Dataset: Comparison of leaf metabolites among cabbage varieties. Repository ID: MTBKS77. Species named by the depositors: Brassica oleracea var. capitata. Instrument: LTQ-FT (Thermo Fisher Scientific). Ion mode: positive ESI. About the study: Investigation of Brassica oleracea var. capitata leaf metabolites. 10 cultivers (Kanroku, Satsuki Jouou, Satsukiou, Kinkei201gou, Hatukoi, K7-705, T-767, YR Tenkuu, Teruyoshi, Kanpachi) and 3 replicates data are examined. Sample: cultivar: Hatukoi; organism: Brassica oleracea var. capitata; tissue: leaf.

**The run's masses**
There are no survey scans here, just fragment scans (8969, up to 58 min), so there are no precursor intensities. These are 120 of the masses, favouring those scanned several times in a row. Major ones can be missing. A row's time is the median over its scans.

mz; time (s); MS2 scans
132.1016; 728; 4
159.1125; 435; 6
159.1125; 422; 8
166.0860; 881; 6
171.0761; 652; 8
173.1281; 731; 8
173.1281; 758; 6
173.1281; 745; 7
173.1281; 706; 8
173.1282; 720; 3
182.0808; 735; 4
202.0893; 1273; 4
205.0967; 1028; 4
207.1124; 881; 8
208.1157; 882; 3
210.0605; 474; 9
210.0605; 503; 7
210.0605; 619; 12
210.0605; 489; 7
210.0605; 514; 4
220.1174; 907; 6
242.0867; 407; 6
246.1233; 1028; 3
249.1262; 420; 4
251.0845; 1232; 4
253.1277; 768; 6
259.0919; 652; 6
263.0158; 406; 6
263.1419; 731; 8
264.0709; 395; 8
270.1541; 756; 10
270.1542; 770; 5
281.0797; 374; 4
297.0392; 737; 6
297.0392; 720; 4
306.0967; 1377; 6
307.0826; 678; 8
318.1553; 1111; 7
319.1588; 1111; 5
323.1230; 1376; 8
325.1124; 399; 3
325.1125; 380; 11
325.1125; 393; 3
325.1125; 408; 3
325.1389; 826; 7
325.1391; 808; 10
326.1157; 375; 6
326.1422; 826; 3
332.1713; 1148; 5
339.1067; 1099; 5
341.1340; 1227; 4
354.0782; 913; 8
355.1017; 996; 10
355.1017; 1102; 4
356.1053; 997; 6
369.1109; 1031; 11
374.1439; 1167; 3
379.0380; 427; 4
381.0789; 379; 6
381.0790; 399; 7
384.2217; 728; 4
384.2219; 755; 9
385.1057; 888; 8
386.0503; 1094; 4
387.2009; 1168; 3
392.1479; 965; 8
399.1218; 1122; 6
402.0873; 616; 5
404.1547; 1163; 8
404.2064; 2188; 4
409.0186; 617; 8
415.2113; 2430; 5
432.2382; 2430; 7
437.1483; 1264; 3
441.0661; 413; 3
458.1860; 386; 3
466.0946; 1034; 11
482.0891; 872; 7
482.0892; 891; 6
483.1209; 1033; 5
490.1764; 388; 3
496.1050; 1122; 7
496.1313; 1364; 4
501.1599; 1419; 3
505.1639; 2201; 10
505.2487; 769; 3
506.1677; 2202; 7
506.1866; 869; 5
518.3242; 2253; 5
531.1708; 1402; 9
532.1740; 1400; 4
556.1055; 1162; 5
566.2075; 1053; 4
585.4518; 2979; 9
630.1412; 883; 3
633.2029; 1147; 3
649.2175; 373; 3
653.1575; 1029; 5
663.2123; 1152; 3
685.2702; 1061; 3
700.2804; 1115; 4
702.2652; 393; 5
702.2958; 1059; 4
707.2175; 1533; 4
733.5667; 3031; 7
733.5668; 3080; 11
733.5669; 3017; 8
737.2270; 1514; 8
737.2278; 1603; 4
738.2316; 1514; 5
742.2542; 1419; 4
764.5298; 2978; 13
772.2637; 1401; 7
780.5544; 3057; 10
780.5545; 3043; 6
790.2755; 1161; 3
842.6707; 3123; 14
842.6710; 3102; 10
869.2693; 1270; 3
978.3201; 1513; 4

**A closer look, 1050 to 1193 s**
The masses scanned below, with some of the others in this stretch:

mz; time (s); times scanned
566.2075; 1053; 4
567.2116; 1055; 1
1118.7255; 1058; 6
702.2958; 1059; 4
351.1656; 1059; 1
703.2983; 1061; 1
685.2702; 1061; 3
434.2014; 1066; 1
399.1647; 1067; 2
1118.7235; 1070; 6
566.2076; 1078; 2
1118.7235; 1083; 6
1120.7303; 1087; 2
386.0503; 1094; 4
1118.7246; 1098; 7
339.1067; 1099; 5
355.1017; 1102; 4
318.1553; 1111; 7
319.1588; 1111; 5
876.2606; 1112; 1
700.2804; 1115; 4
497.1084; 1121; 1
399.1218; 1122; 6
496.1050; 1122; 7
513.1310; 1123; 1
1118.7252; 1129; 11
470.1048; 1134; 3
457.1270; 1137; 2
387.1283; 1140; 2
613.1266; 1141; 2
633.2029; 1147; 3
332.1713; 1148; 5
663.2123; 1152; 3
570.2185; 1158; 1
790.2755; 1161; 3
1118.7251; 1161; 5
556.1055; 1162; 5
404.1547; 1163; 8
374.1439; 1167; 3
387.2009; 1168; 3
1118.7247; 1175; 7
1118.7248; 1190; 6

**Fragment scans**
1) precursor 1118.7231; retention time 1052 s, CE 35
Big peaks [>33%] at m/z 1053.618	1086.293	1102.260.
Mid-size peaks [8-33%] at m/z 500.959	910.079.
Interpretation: Best ion formula, uncertain: C60H96N9O11+. Another ion of the same compound would help confirm this. Much of the strong signal is not assigned to this ion.

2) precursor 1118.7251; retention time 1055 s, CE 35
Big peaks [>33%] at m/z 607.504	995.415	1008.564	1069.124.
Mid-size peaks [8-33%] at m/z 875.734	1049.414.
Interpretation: Best ion formula, uncertain: C60H96N9O11+. Another ion of the same compound would help confirm this. Much of the strong signal is not assigned to this ion.

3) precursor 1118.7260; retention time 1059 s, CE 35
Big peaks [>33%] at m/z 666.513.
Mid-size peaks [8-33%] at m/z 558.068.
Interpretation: Best ion formula, uncertain: C60H96N9O11+. Another ion of the same compound would help confirm this. Estimated probability 0.77.

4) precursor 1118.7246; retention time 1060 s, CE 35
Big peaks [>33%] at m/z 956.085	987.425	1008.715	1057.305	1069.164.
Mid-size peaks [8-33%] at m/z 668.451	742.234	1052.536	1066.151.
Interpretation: Best ion formula, uncertain: C60H96N9O11+. Another ion of the same compound would help confirm this. Much of the strong signal is not assigned to this ion.

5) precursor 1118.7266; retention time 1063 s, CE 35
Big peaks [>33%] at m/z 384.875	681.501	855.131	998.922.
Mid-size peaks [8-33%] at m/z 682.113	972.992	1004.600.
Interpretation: Best ion formula, uncertain: C60H96N9O11+. Another ion of the same compound would help confirm this. Much of the strong signal is not assigned to this ion.

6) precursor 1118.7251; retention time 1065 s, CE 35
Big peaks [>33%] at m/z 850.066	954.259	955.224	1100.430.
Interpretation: Best ion formula, uncertain: C60H96N9O11+. Another ion of the same compound would help confirm this. Much of the strong signal is not assigned to this ion.

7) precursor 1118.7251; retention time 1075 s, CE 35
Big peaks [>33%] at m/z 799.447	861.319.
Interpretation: Best ion formula, uncertain: C60H96N9O11+. Another ion of the same compound would help confirm this. Estimated probability 0.82.

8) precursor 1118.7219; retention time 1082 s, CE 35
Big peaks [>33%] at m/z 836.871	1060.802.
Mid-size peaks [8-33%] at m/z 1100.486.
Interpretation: Best ion formula, uncertain: C60H96N9O11+. Another ion of the same compound would help confirm this. Much of the strong signal is not assigned to this ion.

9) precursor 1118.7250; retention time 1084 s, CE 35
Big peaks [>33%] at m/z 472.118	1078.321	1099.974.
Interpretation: Best ion formula, uncertain: C60H96N9O11+. Another ion of the same compound would help confirm this. Estimated probability 0.71.

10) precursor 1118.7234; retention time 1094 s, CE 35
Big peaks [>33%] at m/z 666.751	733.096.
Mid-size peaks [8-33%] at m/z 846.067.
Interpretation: Best ion formula, uncertain: C60H96N9O11+. Another ion of the same compound would help confirm this. Much of the strong signal is not assigned to this ion.

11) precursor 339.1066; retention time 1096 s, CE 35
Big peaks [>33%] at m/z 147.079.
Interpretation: Reads as siloxane background ion. A better scan would help confirm this. Estimated probability 0.93.

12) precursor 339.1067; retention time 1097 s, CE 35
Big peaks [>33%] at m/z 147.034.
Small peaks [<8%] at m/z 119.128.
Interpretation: Reads as siloxane background ion. A better scan would help confirm this. Estimated probability 0.93.

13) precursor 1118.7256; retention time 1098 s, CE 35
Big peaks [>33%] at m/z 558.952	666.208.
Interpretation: Best ion formula, uncertain: C60H96N9O11+. Another ion of the same compound would help confirm this. Much of the strong signal is not assigned to this ion.

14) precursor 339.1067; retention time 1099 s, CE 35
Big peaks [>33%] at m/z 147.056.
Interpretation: Reads as siloxane background ion. A better scan would help confirm this. Estimated probability 0.93.

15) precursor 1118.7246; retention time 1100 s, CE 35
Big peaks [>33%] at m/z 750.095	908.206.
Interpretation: Best ion formula, uncertain: C60H96N9O11+. Another ion of the same compound would help confirm this. Much of the strong signal is not assigned to this ion.

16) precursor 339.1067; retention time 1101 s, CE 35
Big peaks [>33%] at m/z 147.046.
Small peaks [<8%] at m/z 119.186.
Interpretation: Reads as siloxane background ion. A better scan would help confirm this. Estimated probability 0.93.

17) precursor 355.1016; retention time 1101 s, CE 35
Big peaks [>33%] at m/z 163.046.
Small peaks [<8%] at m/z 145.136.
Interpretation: The ion is C16H19O9+. A better scan would help confirm this.

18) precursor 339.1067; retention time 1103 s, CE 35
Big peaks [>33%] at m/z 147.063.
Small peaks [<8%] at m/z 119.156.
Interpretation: Reads as siloxane background ion. A better scan would help confirm this. Estimated probability 0.93.

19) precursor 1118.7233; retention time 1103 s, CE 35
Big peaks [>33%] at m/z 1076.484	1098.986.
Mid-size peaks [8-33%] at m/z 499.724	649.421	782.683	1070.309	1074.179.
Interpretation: Best ion formula, uncertain: C60H96N9O11+. Another ion of the same compound would help confirm this. Much of the strong signal is not assigned to this ion.

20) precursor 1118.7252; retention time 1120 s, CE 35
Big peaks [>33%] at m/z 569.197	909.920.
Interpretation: The ion is C60H96N9O11+. Another ion of the same compound would help confirm this. Much of the strong signal is not assigned to this ion.

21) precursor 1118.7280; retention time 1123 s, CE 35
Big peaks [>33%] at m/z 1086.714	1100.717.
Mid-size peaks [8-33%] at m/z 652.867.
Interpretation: Best ion formula, uncertain: C60H96N9O11+. Another ion of the same compound would help confirm this. Estimated probability 0.76.
Peak formulas, by exact mass: 1100.717 C60H94N9O10+

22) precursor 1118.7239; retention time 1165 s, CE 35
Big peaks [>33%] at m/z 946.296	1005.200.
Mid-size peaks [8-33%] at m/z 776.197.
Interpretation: Best ion formula, uncertain: C60H96N9O11+. Another ion of the same compound would help confirm this. Much of the strong signal is not assigned to this ion.

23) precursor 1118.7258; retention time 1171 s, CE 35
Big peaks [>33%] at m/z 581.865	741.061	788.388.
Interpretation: Best ion formula, uncertain: C60H96N9O11+. Another ion of the same compound would help confirm this. Much of the strong signal is not assigned to this ion.

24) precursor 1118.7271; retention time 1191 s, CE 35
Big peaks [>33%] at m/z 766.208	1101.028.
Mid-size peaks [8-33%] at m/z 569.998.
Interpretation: Best ion formula, uncertain: C60H96N9O11+. Another ion of the same compound would help confirm this. Much of the strong signal is not assigned to this ion.

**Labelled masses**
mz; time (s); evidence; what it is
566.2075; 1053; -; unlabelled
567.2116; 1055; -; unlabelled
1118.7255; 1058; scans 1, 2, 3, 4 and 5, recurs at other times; tentatively C60H96N9O11+ (the spectrum may be mixed) (perhaps background, or a peak's tail)
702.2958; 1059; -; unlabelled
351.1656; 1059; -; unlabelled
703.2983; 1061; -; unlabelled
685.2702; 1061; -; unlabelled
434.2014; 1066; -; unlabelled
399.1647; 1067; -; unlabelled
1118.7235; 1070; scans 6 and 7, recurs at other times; tentatively C60H96N9O11+ (the spectrum may be mixed) (perhaps background, or a peak's tail)
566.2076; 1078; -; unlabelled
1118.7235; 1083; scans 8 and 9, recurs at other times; tentatively C60H96N9O11+ (the spectrum may be mixed) (perhaps background, or a peak's tail)
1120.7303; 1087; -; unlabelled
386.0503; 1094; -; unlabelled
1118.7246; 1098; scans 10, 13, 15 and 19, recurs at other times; tentatively C60H96N9O11+ (the spectrum may be mixed) (perhaps background, or a peak's tail)
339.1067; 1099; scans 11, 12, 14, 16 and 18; probably a siloxane background ion
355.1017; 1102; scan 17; probably C16H19O9+
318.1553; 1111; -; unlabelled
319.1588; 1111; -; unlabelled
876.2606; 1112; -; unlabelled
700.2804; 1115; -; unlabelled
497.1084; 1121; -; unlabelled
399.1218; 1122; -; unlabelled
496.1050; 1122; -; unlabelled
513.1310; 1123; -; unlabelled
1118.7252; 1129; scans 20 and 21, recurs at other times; probably C60H96N9O11+ (the spectrum may be mixed) (perhaps background, or a peak's tail)
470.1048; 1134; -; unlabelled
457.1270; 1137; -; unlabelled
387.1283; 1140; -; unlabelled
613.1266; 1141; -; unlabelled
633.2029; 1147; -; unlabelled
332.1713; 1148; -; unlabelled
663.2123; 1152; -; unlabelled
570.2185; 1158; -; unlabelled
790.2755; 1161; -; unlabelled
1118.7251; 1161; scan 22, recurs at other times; tentatively C60H96N9O11+ (the spectrum may be mixed) (perhaps background, or a peak's tail)
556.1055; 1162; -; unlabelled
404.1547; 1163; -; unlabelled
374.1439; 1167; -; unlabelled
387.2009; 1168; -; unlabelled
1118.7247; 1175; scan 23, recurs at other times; tentatively C60H96N9O11+ (the spectrum may be mixed) (perhaps background, or a peak's tail)
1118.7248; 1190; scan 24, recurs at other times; tentatively C60H96N9O11+ (the spectrum may be mixed) (perhaps background, or a peak's tail)